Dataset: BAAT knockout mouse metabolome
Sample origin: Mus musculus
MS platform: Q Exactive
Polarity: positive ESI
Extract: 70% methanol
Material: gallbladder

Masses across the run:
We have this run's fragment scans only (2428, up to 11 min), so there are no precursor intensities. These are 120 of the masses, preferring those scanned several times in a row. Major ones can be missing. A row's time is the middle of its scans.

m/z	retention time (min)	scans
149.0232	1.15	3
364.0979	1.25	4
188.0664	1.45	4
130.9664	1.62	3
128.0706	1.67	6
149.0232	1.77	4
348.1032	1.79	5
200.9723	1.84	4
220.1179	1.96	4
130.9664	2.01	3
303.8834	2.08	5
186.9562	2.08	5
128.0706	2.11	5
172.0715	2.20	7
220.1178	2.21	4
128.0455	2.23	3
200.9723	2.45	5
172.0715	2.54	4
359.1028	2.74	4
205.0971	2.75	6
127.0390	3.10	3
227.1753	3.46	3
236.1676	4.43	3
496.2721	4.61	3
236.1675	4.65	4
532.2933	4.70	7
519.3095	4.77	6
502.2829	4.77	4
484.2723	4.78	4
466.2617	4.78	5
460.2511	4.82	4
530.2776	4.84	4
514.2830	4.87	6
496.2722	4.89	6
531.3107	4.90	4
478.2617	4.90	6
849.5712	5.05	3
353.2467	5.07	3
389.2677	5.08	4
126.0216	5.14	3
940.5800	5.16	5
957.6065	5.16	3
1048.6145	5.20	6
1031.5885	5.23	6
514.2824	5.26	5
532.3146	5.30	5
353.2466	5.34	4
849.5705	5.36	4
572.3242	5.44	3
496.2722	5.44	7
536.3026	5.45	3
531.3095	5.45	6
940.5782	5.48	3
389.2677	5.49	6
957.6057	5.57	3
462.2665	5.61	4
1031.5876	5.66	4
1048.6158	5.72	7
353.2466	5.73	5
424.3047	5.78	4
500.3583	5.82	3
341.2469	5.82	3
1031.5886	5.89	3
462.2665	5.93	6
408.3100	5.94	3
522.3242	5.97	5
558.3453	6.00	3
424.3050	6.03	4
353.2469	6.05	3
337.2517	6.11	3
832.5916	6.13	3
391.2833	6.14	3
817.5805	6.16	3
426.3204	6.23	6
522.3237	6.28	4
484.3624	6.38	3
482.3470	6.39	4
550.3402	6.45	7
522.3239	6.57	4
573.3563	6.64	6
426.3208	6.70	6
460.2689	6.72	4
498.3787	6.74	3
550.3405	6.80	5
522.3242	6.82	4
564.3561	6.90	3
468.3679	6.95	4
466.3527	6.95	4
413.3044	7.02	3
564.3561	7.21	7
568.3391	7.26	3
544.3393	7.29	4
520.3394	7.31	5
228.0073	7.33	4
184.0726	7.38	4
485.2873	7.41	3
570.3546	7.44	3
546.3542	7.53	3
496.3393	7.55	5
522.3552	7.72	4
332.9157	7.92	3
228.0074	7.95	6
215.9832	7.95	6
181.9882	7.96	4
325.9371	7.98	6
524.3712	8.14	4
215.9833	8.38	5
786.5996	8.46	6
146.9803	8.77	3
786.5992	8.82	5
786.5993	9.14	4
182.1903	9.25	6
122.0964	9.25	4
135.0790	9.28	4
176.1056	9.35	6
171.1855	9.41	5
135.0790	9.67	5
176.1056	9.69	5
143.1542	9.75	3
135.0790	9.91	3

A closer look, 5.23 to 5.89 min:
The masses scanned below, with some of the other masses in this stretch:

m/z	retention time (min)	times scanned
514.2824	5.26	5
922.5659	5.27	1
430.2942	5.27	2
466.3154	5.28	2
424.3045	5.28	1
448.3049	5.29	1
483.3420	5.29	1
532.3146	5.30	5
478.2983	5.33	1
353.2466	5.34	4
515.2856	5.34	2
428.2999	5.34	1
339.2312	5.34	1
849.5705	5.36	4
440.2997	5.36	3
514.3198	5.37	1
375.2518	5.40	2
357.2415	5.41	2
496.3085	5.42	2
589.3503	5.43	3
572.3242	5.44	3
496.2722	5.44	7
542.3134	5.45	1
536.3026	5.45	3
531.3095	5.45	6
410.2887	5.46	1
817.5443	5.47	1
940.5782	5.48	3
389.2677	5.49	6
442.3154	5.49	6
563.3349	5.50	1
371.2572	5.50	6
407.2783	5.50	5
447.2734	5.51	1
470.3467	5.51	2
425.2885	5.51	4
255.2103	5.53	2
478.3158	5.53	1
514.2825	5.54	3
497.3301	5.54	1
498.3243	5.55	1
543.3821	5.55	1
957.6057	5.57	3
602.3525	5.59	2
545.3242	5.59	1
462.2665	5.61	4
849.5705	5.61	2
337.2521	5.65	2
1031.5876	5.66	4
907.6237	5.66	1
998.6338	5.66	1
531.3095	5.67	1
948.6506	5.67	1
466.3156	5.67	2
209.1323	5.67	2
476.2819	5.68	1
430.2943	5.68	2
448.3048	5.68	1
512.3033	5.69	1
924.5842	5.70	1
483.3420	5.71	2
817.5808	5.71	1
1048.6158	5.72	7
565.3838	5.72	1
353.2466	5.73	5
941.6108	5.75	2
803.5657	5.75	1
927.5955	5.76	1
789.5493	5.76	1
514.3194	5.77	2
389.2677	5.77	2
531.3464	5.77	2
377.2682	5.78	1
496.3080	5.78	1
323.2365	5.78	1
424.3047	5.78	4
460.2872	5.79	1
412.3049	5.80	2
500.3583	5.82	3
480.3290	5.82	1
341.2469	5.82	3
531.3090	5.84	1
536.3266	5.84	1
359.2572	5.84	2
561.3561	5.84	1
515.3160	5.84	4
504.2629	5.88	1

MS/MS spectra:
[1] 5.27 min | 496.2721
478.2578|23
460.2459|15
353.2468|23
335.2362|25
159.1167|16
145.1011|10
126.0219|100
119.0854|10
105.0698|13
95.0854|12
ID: The ion is C26H42NO6S+.
Peak formulas, by exact mass: 353.2468 C24H33O2+; 335.2362 C24H31O+; 159.1167 C12H15+; 145.1011 C11H13+; 126.0219 C2H8NO3S+; 119.0854 C9H11+; 105.0698 C8H9+; 95.0854 C7H11+

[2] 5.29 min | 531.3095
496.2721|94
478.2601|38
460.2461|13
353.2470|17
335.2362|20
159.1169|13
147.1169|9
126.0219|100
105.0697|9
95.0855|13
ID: Level 3: related to the [M+NH4]+ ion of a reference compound, CC(CCC(=O)O)C1CCC2C3C(O)CC4CC(NCCS(=O)(=O)O)CCC4(C)C3CCC12C, with +O -H2 (+13.9793 Da). Formula C26H43NO7S, [M+NH4]+. Reads as CH2 oxidized to a carbonyl. The scaffold is a hypothesis.
Peak formulas, by exact mass: 496.2721 C26H42NO6S+ loss of H2O + NH3; 478.2601 C26H40NO5S+ loss of 2 H2O + NH3; 159.1169 C12H15+; 147.1169 C11H15+; 126.0219 C2H8NO3S+; 105.0697 C8H9+; 95.0855 C7H11+

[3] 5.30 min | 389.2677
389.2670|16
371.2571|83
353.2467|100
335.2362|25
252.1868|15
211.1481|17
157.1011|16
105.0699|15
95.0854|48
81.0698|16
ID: The ion is C24H37O4+. Possibly formed in the source.
Peak formulas, by exact mass: 389.2670 precursor; 371.2571 C24H35O3+ loss of H2O; 353.2467 C24H33O2+ loss of 2 H2O; 335.2362 C24H31O+ loss of 3 H2O; 252.1868 C19H24+•; 211.1481 C16H19+; 157.1011 C12H13+; 105.0699 C8H9+; 95.0854 C7H11+; 81.0698 C6H9+

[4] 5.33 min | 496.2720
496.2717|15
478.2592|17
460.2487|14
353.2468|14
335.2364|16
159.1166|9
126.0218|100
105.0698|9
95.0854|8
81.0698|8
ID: Elutes with scan 2, and together they fit one molecule, C26H43NO7S, as [M+NH4]+ there and [M+H-H2O]+ here. The ion is then C26H42NO6S+.
Peak formulas, by exact mass: 496.2717 precursor; 353.2468 C24H33O2+; 335.2364 C24H31O+; 159.1166 C12H15+; 126.0218 C2H8NO3S+; 105.0698 C8H9+; 95.0854 C7H11+; 81.0698 C6H9+

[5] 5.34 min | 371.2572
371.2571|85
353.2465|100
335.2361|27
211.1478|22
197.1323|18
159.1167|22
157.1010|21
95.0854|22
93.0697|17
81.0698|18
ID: The ion is C24H35O3+. Possibly formed in the source.
Peak formulas, by exact mass: 371.2571 precursor; 353.2465 C24H33O2+ loss of H2O; 335.2361 C24H31O+ loss of 2 H2O; 211.1478 C16H19+; 197.1323 C15H17+; 159.1167 C12H15+; 157.1010 C12H13+; 95.0854 C7H11+; 93.0697 C7H9+; 81.0698 C6H9+

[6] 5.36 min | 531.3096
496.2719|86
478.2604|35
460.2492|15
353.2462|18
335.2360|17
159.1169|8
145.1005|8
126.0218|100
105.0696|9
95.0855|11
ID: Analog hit: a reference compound | CC(CCC(=O)O)C1CCC2C3C(O)CC4CC(NCCS(=O)(=O)O)CCC4(C)C3CCC12C | [M+NH4]+ | delta +13.9793 | +O -H2. So [M+NH4]+ of C26H43NO7S. Suggests CH2 oxidized to a carbonyl. The scaffold is a hypothesis.
Peak formulas, by exact mass: 496.2719 C26H42NO6S+ loss of H2O + NH3; 478.2604 C26H40NO5S+ loss of 2 H2O + NH3; 159.1169 C12H15+; 145.1005 C11H13+; 126.0218 C2H8NO3S+; 105.0696 C8H9+; 95.0855 C7H11+

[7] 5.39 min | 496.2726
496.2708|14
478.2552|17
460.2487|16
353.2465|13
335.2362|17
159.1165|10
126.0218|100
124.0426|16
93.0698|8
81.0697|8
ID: Comes out with scan 2, and the two masses fit one molecule, C26H43NO7S, as [M+NH4]+ there and [M+H-H2O]+ here. So this ion is probably C26H42NO6S+.
Peak formulas, by exact mass: 496.2708 precursor; 353.2465 C24H33O2+; 335.2362 C24H31O+; 159.1165 C12H15+; 126.0218 C2H8NO3S+; 124.0426 C3H10NO2S+; 93.0698 C7H9+; 81.0697 C6H9+

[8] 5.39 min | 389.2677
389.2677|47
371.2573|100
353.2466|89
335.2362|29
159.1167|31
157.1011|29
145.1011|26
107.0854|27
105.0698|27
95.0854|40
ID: The ion is C24H37O4+.
Peak formulas, by exact mass: 389.2677 precursor; 371.2573 C24H35O3+ loss of H2O; 353.2466 C24H33O2+ loss of 2 H2O; 335.2362 C24H31O+ loss of 3 H2O; 159.1167 C12H15+; 157.1011 C12H13+; 145.1011 C11H13+; 107.0854 C8H11+; 105.0698 C8H9+; 95.0854 C7H11+

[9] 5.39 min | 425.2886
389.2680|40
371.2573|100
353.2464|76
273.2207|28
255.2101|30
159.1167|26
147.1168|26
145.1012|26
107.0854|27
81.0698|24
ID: The ion is C24H41O6+.
Peak formulas, by exact mass: 389.2680 C24H37O4+ loss of 2 H2O; 371.2573 C24H35O3+ loss of 3 H2O; 353.2464 C24H33O2+; 273.2207 C19H29O+; 159.1167 C12H15+; 147.1168 C11H15+; 145.1012 C11H13+; 107.0854 C8H11+; 81.0698 C6H9+

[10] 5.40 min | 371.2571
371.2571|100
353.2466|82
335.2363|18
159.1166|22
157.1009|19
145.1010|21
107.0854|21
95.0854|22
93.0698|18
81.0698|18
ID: The ion is C24H35O3+. Possibly formed in the source.
Peak formulas, by exact mass: 371.2571 precursor; 353.2466 C24H33O2+ loss of H2O; 335.2363 C24H31O+ loss of 2 H2O; 159.1166 C12H15+; 157.1009 C12H13+; 145.1010 C11H13+; 107.0854 C8H11+; 95.0854 C7H11+; 93.0698 C7H9+; 81.0698 C6H9+

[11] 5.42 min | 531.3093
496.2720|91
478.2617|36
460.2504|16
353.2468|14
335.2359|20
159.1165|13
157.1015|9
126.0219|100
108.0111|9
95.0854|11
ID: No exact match. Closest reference: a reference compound, CC(CCC(=O)O)C1CCC2C3C(O)CC4CC(NCCS(=O)(=O)O)CCC4(C)C3CCC12C ([M+NH4]+ 517.3306), shifted by +13.9793 (+O -H2). Likely C26H43NO7S, observed as [M+NH4]+. Probably CH2 oxidized to a carbonyl; the site is not known. The scaffold is a hypothesis.
Peak formulas, by exact mass: 496.2720 C26H42NO6S+ loss of H2O + NH3; 478.2617 C26H40NO5S+ loss of 2 H2O + NH3; 460.2504 C26H38NO4S+; 159.1165 C12H15+; 126.0219 C2H8NO3S+; 108.0111 C2H6NO2S+; 95.0854 C7H11+

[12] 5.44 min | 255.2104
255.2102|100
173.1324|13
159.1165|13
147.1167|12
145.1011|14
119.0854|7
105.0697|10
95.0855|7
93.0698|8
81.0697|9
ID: The ion is C19H27+. Possibly formed in the source.
Peak formulas, by exact mass: 255.2102 precursor; 173.1324 C13H17+ loss of C6H10; 159.1165 C12H15+ loss of C7H12; 147.1167 C11H15+; 145.1011 C11H13+; 119.0854 C9H11+; 105.0697 C8H9+; 95.0855 C7H11+; 93.0698 C7H9+; 81.0697 C6H9+

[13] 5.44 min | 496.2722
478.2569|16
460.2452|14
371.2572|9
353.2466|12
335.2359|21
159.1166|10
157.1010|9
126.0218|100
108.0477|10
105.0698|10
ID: Elutes with scan 2, and the two masses fit one molecule, C26H43NO7S, as [M+NH4]+ there and [M+H-H2O]+ here. So this ion is probably C26H42NO6S+.
Peak formulas, by exact mass: 371.2572 C24H35O3+; 353.2466 C24H33O2+; 335.2359 C24H31O+; 159.1166 C12H15+; 157.1010 C12H13+; 126.0218 C2H8NO3S+; 108.0477 C3H10NOS+; 105.0698 C8H9+

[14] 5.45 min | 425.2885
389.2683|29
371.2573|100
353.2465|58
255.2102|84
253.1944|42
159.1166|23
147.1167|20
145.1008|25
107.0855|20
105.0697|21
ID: The ion is C24H41O6+.
Peak formulas, by exact mass: 389.2683 C24H37O4+ loss of 2 H2O; 371.2573 C24H35O3+ loss of 3 H2O; 353.2465 C24H33O2+; 159.1166 C12H15+; 147.1167 C11H15+; 145.1008 C11H13+; 107.0855 C8H11+; 105.0697 C8H9+

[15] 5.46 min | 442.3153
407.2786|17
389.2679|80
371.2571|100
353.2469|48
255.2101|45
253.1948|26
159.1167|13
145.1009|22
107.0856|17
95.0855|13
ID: C24H44NO6+; most likely C24H40O6 as [M+NH4]+. No structure assigned.
Ranked candidates for C24H40O6 [M+NH4]+: 1b,3a,7b-Trihydroxy-5b-cholanoic acid, CC12CCC3C(C(O)CC4CC(O)CC(O)C43C)C1CCC2C(O)CCCC(=O)O (0.05); CC(CC(O)C(=O)O)C1CC(O)C2C3C(O)CC4CC(O)CCC4(C)C3CCC12C (0.04); CC(C(O)CC(=O)O)C1CCC2C3C(O)CC4CC(O)CCC4(C)C3CC(O)C12C (0.03); other (0.88)
Peak formulas, by exact mass: 407.2786 C24H39O5+ loss of H2O + NH3; 389.2679 C24H37O4+ loss of 2 H2O + NH3; 371.2571 C24H35O3+; 353.2469 C24H33O2+; 159.1167 C12H15+; 145.1009 C11H13+; 107.0856 C8H11+; 95.0855 C7H11+

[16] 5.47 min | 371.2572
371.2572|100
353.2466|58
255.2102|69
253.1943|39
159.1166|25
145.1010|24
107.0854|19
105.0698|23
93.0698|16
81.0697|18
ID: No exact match. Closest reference: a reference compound, CC(C(O)CC(=O)O)C1CCC2C3C(O)CC4CC(O)CCC4(C)C3CCC12C ([M+H-2H2O]+ 373.2737), shifted by -2.0157 (-H2). That gives C24H35O3+. The scaffold is a hypothesis.
Peak formulas, by exact mass: 371.2572 precursor; 353.2466 C24H33O2+ loss of H2O; 255.2102 C19H27+; 253.1943 C19H25+; 159.1166 C12H15+; 145.1010 C11H13+; 107.0854 C8H11+; 105.0698 C8H9+; 93.0698 C7H9+

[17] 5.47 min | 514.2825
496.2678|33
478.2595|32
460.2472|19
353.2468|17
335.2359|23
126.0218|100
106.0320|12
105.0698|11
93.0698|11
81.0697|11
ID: C26H44NO7S+; most likely C26H43NO7S as [M+H]+. No structure assigned.
Ranked candidates for C26H43NO7S [M+H]+: 7-oxo-taurodeoxycholate, CC(CCC(=O)NCCS(=O)(=O)O)C1CCC2C3C(=O)CC4CC(O)CCC4(C)C3CC(O)C12C (0.07); CC(CCC(=O)NCCS(=O)(=O)O)C1CCC2C3C(=O)C(O)C4CC(O)CCC4(C)C3CCC12C (in silico) (0.06); other (0.87)
Peak formulas, by exact mass: 460.2472 C23H40O7S+•; 353.2468 C24H33O2+; 335.2359 C24H31O+; 126.0218 C2H8NO3S+; 106.0320 C3H8NOS+; 105.0698 C8H9+; 93.0698 C7H9+; 81.0697 C6H9+

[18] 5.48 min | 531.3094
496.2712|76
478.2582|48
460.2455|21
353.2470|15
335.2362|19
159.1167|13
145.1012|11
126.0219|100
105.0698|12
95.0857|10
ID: C26H47N2O7S+; most likely C26H43NO7S as [M+NH4]+. No structure assigned.
Ranked candidates for C26H43NO7S [M+NH4]+: 7-oxo-taurodeoxycholate, CC(CCC(=O)NCCS(=O)(=O)O)C1CCC2C3C(=O)CC4CC(O)CCC4(C)C3CC(O)C12C (0.17); CC(CCC(=O)NCCS(=O)(=O)O)C1CCC2C3C(=O)C(O)C4CC(O)CCC4(C)C3CCC12C (in silico) (0.09); other (0.74)
Peak formulas, by exact mass: 496.2712 C26H42NO6S+ loss of H2O + NH3; 159.1167 C12H15+; 145.1012 C11H13+; 126.0219 C2H8NO3S+; 105.0698 C8H9+; 95.0857 C7H11+

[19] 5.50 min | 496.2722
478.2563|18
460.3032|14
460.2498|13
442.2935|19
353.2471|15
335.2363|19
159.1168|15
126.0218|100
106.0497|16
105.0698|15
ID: This mass peaks at the same time as that of scan 2, and the two masses fit one molecule, C26H43NO7S, as [M+NH4]+ there and [M+H-H2O]+ here. That would make the ion C26H42NO6S+.
Peak formulas, by exact mass: 460.2498 C26H38NO4S+ loss of 2 H2O; 353.2471 C24H33O2+; 335.2363 C24H31O+; 159.1168 C12H15+; 126.0218 C2H8NO3S+; 106.0497 C3H8NO3+; 105.0698 C8H9+

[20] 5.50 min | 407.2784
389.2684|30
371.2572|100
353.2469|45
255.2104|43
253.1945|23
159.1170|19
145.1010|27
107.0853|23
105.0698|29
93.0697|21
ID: Comes out with scan 15, and together they fit one molecule, C24H40O6, as [M+NH4]+ there and [M+H-H2O]+ here. So this ion is probably C24H39O5+.
Peak formulas, by exact mass: 389.2684 C24H37O4+ loss of H2O; 371.2572 C24H35O3+ loss of 2 H2O; 353.2469 C24H33O2+ loss of 3 H2O; 255.2104 C19H27+; 159.1170 C12H15+; 145.1010 C11H13+; 107.0853 C8H11+; 105.0698 C8H9+; 93.0697 C7H9+

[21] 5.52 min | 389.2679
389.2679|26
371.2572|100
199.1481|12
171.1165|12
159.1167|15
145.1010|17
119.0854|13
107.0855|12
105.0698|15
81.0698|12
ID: Comes out with scan 15, and together they fit one molecule, C24H40O6, as [M+NH4]+ there and [M+H-2H2O]+ here. That would make the ion C24H37O4+.
Peak formulas, by exact mass: 389.2679 precursor; 371.2572 C24H35O3+ loss of H2O; 199.1481 C15H19+; 171.1165 C13H15+; 159.1167 C12H15+; 145.1010 C11H13+; 119.0854 C9H11+; 107.0855 C8H11+; 105.0698 C8H9+; 81.0698 C6H9+

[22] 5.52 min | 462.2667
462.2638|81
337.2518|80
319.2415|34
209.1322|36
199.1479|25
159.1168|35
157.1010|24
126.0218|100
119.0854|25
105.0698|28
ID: Level 3: related to the [M+H-2H2O]+ ion of Taurocholic acid, CC(CCC(=O)NCCS(=O)(=O)O)C1CCC2C3C(O)CC4CC(O)CCC4(C)C3CC(O)C12C, with -H2O (-18.0106 Da). Ion formula C26H40NO4S+. Treat the relationship as a lead only.
Peak formulas, by exact mass: 462.2638 precursor; 337.2518 C24H33O+; 319.2415 C24H31+; 209.1322 C16H17+; 199.1479 C15H19+; 159.1168 C12H15+; 157.1010 C12H13+; 126.0218 C2H8NO3S+; 119.0854 C9H11+; 105.0698 C8H9+

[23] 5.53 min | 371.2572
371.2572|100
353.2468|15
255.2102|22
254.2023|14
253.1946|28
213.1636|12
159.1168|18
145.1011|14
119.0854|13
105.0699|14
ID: The ion is C24H35O3+.
Peak formulas, by exact mass: 371.2572 precursor; 353.2468 C24H33O2+ loss of H2O; 255.2102 C19H27+; 254.2023 C19H26+•; 253.1946 C19H25+; 213.1636 C16H21+; 159.1168 C12H15+; 145.1011 C11H13+; 119.0854 C9H11+; 105.0699 C8H9+

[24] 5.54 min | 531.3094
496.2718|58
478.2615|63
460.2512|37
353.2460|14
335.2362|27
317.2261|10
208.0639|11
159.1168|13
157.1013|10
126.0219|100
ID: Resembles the [M+NH4]+ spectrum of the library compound (CC(CCC(=O)O)C1CCC2C3C(O)CC4CC(NCCS(=O)(=O)O)CCC4(C)C3CC(O)C12C, m/z 533.3255); the precursor differs by -H2. So [M+NH4]+ of C26H43NO7S. Likely change: two fewer hydrogens (one more ring or double bond). The formula is firmer than the structure.
Peak formulas, by exact mass: 496.2718 C26H42NO6S+ loss of H2O + NH3; 478.2615 C26H40NO5S+ loss of 2 H2O + NH3; 460.2512 C26H38NO4S+; 159.1168 C12H15+; 157.1013 C12H13+; 126.0219 C2H8NO3S+

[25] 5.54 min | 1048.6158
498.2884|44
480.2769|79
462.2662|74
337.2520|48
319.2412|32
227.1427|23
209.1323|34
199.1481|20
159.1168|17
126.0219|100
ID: The ion is C52H94N3O14S2+. This ion alone may not settle the call.
Peak formulas, by exact mass: 227.1427 C16H19O+; 199.1481 C15H19+; 159.1168 C12H15+; 126.0219 C2H8NO3S+

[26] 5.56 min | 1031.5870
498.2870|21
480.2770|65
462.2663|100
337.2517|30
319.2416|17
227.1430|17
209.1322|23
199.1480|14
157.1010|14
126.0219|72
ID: The ion is C52H91N2O14S2+. Class: Steroids and steroid derivatives.
Peak formulas, by exact mass: 462.2663 C26H40NO4S+; 227.1430 C16H19O+; 199.1480 C15H19+; 157.1010 C12H13+; 126.0219 C2H8NO3S+

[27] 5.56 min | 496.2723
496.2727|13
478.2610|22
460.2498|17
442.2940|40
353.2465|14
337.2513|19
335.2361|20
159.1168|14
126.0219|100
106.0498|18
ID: This mass peaks at the same time as that of scan 2, and the two masses fit one molecule, C26H43NO7S, as [M+NH4]+ there and [M+H-H2O]+ here. So this ion is probably C26H42NO6S+.
Ranked candidates for C26H41NO6S [M+H]+: CC(CCC(=O)NCCS(=O)(=O)O)C1CCC2C3C(=O)C=C4CC(O)CCC4(C)C3CCC12C (in silico) (0.04); CC(CCC(=O)NCCS(=O)(=O)O)C1CCC2C3=CCC4CC(O)CCC4(C)C3CC(=O)C21C (in silico) (0.04); CC(CCC(=O)NCCS(=O)(=O)O)C1CCC2C3=C(C(=O)CC21C)C1(C)CCC(O)CC1CC3 (in silico) (0.03); other (0.89)
Peak formulas, by exact mass: 496.2727 precursor; 478.2610 C26H40NO5S+ loss of H2O; 460.2498 C26H38NO4S+ loss of 2 H2O; 353.2465 C24H33O2+; 337.2513 C24H33O+; 335.2361 C24H31O+; 159.1168 C12H15+; 126.0219 C2H8NO3S+; 106.0498 C3H8NO3+

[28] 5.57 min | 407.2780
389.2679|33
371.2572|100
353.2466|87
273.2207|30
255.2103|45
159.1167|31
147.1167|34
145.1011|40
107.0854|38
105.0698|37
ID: Comes out with scan 15, and the two masses fit one molecule, C24H40O6, as [M+NH4]+ there and [M+H-H2O]+ here. The ion is then C24H39O5+.
Peak formulas, by exact mass: 389.2679 C24H37O4+ loss of H2O; 371.2572 C24H35O3+ loss of 2 H2O; 353.2466 C24H33O2+ loss of 3 H2O; 273.2207 C19H29O+; 255.2103 C19H27+; 159.1167 C12H15+; 147.1167 C11H15+; 145.1011 C11H13+; 107.0854 C8H11+; 105.0698 C8H9+

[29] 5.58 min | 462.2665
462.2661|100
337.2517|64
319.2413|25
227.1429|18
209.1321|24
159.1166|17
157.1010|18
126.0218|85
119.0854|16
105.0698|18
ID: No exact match. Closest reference: Taurocholic acid, CC(CCC(=O)NCCS(=O)(=O)O)C1CCC2C3C(O)CC4CC(O)CCC4(C)C3CC(O)C12C ([M+H-2H2O]+ 480.2778), shifted by -18.0106 (-H2O). Ion formula C26H40NO4S+. Treat the relationship as a lead only.
Peak formulas, by exact mass: 462.2661 precursor; 337.2517 C24H33O+; 319.2413 C24H31+; 209.1321 C16H17+; 159.1166 C12H15+; 157.1010 C12H13+; 126.0218 C2H8NO3S+; 119.0854 C9H11+; 105.0698 C8H9+

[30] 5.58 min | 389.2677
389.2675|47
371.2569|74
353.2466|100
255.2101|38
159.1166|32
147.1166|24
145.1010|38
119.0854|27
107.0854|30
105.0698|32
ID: Elutes with scan 15, and together they fit one molecule, C24H40O6, as [M+NH4]+ there and [M+H-2H2O]+ here. That would make the ion C24H37O4+.
Peak formulas, by exact mass: 389.2675 precursor; 371.2569 C24H35O3+ loss of H2O; 353.2466 C24H33O2+ loss of 2 H2O; 255.2101 C19H27+; 159.1166 C12H15+; 147.1166 C11H15+; 145.1010 C11H13+; 119.0854 C9H11+; 107.0854 C8H11+; 105.0698 C8H9+

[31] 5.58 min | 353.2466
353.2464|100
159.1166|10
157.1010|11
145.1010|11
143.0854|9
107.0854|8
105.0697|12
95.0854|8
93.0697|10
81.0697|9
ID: The ion is C24H33O2+.
Peak formulas, by exact mass: 353.2464 precursor; 159.1166 C12H15+; 157.1010 C12H13+; 145.1010 C11H13+; 143.0854 C11H11+; 107.0854 C8H11+; 105.0697 C8H9+; 95.0854 C7H11+; 93.0697 C7H9+; 81.0697 C6H9+

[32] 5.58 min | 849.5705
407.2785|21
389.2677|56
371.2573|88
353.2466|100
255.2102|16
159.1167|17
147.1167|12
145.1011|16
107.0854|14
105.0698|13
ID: The ion is C48H81O12+.
Peak formulas, by exact mass: 407.2785 C24H39O5+; 389.2677 C24H37O4+; 371.2573 C24H35O3+; 353.2466 C24H33O2+; 255.2102 C19H27+; 159.1167 C12H15+; 147.1167 C11H15+; 145.1011 C11H13+; 107.0854 C8H11+; 105.0698 C8H9+

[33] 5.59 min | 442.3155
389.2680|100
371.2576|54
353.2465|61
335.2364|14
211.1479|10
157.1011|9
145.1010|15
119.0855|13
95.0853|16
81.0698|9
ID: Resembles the [M+NH4]+ spectrum of 3-Dehydrocholic acid (CC(CCC(=O)O)C1CCC2C3C(O)CC4CC(=O)CCC4(C)C3CC(O)C12C, m/z 424.3057); the precursor differs by +H2O. Ion formula C24H44NO6+. The formula is firmer than the structure.
Peak formulas, by exact mass: 389.2680 C24H37O4+ loss of 2 H2O + NH3; 371.2576 C24H35O3+; 353.2465 C24H33O2+; 211.1479 C16H19+; 157.1011 C12H13+; 145.1010 C11H13+; 119.0855 C9H11+; 95.0853 C7H11+; 81.0698 C6H9+

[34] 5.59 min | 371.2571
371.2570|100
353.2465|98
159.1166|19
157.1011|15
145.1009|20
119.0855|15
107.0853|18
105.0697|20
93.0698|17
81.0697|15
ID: The ion is C24H35O3+.
Peak formulas, by exact mass: 371.2570 precursor; 353.2465 C24H33O2+ loss of H2O; 159.1166 C12H15+; 157.1011 C12H13+; 145.1009 C11H13+; 119.0855 C9H11+; 107.0853 C8H11+; 105.0697 C8H9+; 93.0698 C7H9+; 81.0697 C6H9+

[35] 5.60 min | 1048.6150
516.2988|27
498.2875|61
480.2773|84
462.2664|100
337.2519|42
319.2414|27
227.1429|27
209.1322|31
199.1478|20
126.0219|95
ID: The ion is C52H94N3O14S2+. This ion alone may not settle the call.
Peak formulas, by exact mass: 480.2773 C26H42NO5S+; 227.1429 C16H19O+; 199.1478 C15H19+; 126.0219 C2H8NO3S+

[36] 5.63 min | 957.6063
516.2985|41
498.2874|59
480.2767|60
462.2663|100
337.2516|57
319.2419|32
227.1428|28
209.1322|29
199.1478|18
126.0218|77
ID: No confident formula. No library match.

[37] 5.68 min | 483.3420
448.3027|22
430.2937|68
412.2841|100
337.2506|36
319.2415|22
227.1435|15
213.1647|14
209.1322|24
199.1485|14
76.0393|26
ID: [M+NH4]+ of C26H43NO6; best candidate, uncertain: glycocholic acid, CC(CCC(=O)NCC(=O)O)C1CCC2C3C(O)CC4CC(O)CCC4(C)C3CC(O)C12C.
Ranked candidates for C26H43NO6 [M+NH4]+: glycocholic acid, CC(CCC(=O)NCC(=O)O)C1CCC2C3C(O)CC4CC(O)CCC4(C)C3CC(O)C12C (0.70); glycohyocholic acid, CC(CCC(=O)NCC(=O)O)C1CCC2C3C(O)C(O)C4CC(O)CCC4(C)C3CCC12C (0.06); CC(CCC(=O)NCC(=O)O)C1CCC2C3(O)CCC4CC(O)CCC4(C)C3CC(O)C12C (0.03); other (0.21)
Peak formulas, by exact mass: 430.2937 C26H40NO4+ loss of 2 H2O + NH3; 412.2841 C26H38NO3+; 319.2415 C24H31+; 227.1435 C16H19O+; 209.1322 C16H17+; 199.1485 C15H19+; 76.0393 C2H6NO2+

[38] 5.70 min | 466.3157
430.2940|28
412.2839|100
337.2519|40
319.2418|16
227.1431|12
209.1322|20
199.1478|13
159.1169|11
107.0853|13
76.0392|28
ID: Appears at about the same time as scan 37, and the two masses fit one molecule, C26H43NO6, as [M+NH4]+ there and [M+H]+ here. glycocholic acid, C26H43NO6, [M+H]+, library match (level 2). SMILES CC(CCC(O)=NCC(=O)O)C1CCC2C3C(O)CC4CC(O)CCC4(C)C3CC(O)C12C No standard was run, so an isomer is possible.
Peak formulas, by exact mass: 430.2940 C26H40NO4+ loss of 2 H2O; 412.2839 C26H38NO3+ loss of 3 H2O; 337.2519 C24H33O+; 319.2418 C24H31+; 227.1431 C16H19O+; 209.1322 C16H17+; 199.1478 C15H19+; 159.1169 C12H15+; 107.0853 C8H11+; 76.0392 C2H6NO2+

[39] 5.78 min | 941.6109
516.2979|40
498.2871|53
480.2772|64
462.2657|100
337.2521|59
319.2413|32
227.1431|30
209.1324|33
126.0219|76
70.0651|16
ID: Low-mass fragments fit 70.0651 C4H8N+. No confident formula. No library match.

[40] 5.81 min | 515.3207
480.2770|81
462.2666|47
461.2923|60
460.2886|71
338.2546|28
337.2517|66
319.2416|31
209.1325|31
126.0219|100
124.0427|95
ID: [M+H]+ of C27H47NO6S; a weak lead is CC(CCC(=O)NCCS(C)(=O)=O)C1CCC2C3C(O)CC4CC(O)CCC4(C)C3CC(O)C12C or something close to it. The selected precursor is its M+1 isotope peak.

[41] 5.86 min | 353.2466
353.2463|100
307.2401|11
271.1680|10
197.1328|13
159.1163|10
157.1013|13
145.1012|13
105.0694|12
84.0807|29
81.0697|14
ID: Precursor loses CH2O2 to 307.2401. Low-mass fragments fit 159.1163 C12H15+, 157.1013 C12H13+, 145.1012 C11H13+, 105.0694 C8H9+, 84.0807 C5H10N+, 81.0697 C6H9+. No confident formula. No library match.

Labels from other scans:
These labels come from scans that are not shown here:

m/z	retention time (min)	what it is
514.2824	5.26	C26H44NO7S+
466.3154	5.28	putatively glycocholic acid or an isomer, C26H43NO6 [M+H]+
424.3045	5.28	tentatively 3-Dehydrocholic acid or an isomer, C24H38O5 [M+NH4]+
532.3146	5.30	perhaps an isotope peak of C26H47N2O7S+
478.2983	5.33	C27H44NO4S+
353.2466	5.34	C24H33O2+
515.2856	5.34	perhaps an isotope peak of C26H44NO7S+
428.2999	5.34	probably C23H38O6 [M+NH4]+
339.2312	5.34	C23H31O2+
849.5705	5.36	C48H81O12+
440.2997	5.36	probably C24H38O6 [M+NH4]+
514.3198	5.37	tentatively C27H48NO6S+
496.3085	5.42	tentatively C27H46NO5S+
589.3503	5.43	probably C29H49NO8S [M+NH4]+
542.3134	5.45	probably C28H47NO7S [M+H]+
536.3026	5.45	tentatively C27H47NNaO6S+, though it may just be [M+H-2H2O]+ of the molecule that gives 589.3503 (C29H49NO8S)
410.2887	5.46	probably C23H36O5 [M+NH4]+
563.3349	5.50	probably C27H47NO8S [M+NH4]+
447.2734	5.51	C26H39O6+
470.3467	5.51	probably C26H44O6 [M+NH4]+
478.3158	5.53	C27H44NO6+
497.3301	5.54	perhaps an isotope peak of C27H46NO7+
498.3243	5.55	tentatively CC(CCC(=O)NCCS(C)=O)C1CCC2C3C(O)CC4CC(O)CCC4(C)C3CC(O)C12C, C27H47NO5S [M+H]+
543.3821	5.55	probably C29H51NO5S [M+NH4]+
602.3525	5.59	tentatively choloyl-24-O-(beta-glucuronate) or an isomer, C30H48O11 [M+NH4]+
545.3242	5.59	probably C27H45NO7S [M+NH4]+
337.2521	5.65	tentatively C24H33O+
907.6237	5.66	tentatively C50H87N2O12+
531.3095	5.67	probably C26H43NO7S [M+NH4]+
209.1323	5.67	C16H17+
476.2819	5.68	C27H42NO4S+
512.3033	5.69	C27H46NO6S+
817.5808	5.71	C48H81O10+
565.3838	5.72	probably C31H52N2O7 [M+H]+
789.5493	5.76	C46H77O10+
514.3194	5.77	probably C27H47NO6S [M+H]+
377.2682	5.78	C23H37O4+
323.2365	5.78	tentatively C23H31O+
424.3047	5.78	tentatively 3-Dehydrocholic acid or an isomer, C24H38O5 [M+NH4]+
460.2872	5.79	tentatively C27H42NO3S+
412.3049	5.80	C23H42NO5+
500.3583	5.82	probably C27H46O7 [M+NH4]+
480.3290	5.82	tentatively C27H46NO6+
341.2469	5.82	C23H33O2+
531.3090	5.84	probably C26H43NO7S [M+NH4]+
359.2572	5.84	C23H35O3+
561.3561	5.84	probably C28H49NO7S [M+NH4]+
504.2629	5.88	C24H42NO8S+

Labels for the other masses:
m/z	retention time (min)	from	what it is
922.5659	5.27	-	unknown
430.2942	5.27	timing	probably [M+H-2H2O]+ of the molecule that gives 466.3154 (putatively glycocholic acid or an isomer)
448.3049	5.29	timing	probably [M+H-H2O]+ of the molecule that gives 466.3154 (putatively glycocholic acid or an isomer)
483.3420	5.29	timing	probably [M+NH4]+ of the molecule that gives 466.3154 (putatively glycocholic acid or an isomer)
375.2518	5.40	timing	probably [M+H-H2O]+ of the molecule that gives 410.2887 (C23H36O5)
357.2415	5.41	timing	probably [M+H-2H2O]+ of the molecule that gives 410.2887 (C23H36O5)
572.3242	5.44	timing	probably [M+H]+ of the molecule that gives 589.3503 (C29H49NO8S)
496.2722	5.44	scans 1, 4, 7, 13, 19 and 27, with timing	probably [M+H-H2O]+ of the molecule that gives 531.3095 (C26H43NO7S)
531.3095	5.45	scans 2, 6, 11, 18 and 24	probably C26H43NO7S [M+NH4]+
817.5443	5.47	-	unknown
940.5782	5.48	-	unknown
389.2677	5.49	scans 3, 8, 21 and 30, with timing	probably [M+H-2H2O]+ of the molecule that gives 442.3154 (C24H40O6)
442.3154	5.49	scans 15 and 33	probably C24H40O6 [M+NH4]+
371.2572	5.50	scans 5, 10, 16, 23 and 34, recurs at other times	C24H35O3+ (perhaps background, or a peak's tail)
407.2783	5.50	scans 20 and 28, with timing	probably [M+H-H2O]+ of the molecule that gives 442.3154 (C24H40O6)
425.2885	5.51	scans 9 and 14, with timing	probably [M+H]+ of the molecule that gives 442.3154 (C24H40O6)
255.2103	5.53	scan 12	C19H27+
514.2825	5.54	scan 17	probably C26H43NO7S [M+H]+
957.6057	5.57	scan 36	unknown
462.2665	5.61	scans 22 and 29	C26H40NO4S+
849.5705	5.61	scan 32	C48H81O12+
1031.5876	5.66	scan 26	C52H91N2O14S2+
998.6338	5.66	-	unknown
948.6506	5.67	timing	probably [2M+NH4]+ of the molecule that gives 466.3156 (putatively glycocholic acid)
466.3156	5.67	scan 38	putatively glycocholic acid, C26H43NO6 [M+H]+
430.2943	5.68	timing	probably [M+H-2H2O]+ of the molecule that gives 466.3156 (putatively glycocholic acid)
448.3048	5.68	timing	probably [M+H-H2O]+ of the molecule that gives 466.3156 (putatively glycocholic acid)
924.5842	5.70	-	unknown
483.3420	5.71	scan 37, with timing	probably [M+NH4]+ of the molecule that gives 466.3156 (putatively glycocholic acid)
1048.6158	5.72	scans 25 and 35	probably C52H94N3O14S2+
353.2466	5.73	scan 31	C24H33O2+
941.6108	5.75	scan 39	unknown
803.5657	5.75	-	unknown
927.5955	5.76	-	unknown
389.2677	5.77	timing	probably [M+H-H2O]+ of the molecule that gives 424.3047 (tentatively 3-Dehydrocholic acid or an isomer)
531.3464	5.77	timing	probably [M+NH4]+ of the molecule that gives 514.3194 (C27H47NO6S)
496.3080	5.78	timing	probably [M+H-H2O]+ of the molecule that gives 514.3194 (C27H47NO6S)
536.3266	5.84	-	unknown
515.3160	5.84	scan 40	perhaps an isotope peak of C27H48NO6S+

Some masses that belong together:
- At 5.28 min, 4 masses probably come from one molecule, putatively glycocholic acid or an isomer (C26H43NO6): 466.3154 [M+H]+, 483.3420 [M+NH4]+, 448.3049 [M+H-H2O]+ and 430.2942 [M+H-2H2O]+.
- At 5.43 min, 2 masses probably come from one molecule, C29H49NO8S: 589.3503 [M+NH4]+ and 572.3242 [M+H]+.
- At 5.45 min, 2 masses probably come from one molecule, C26H43NO7S: 531.3095 [M+NH4]+ and 496.2722 [M+H-H2O]+.
- At 5.46 min, 3 masses probably come from one molecule, C23H36O5: 410.2887 [M+NH4]+, 375.2518 [M+H-H2O]+ and 357.2415 [M+H-2H2O]+.
- At 5.49 min, 4 masses probably come from one molecule, C24H40O6: 442.3154 [M+NH4]+, 425.2885 [M+H]+, 407.2783 [M+H-H2O]+ and 389.2677 [M+H-2H2O]+.
- At 5.67 min, 5 masses probably come from one molecule, putatively glycocholic acid (C26H43NO6): 466.3156 [M+H]+, 483.3420 [M+NH4]+, 448.3048 [M+H-H2O]+, 430.2943 [M+H-2H2O]+ and 948.6506 [2M+NH4]+.
- At 5.77 min, 3 masses probably come from one molecule, C27H47NO6S: 514.3194 [M+H]+, 531.3464 [M+NH4]+ and 496.3080 [M+H-H2O]+.
- At 5.78 min, 2 masses probably come from one molecule, tentatively 3-Dehydrocholic acid or an isomer (C24H38O5): 424.3047 [M+NH4]+ and 389.2677 [M+H-H2O]+.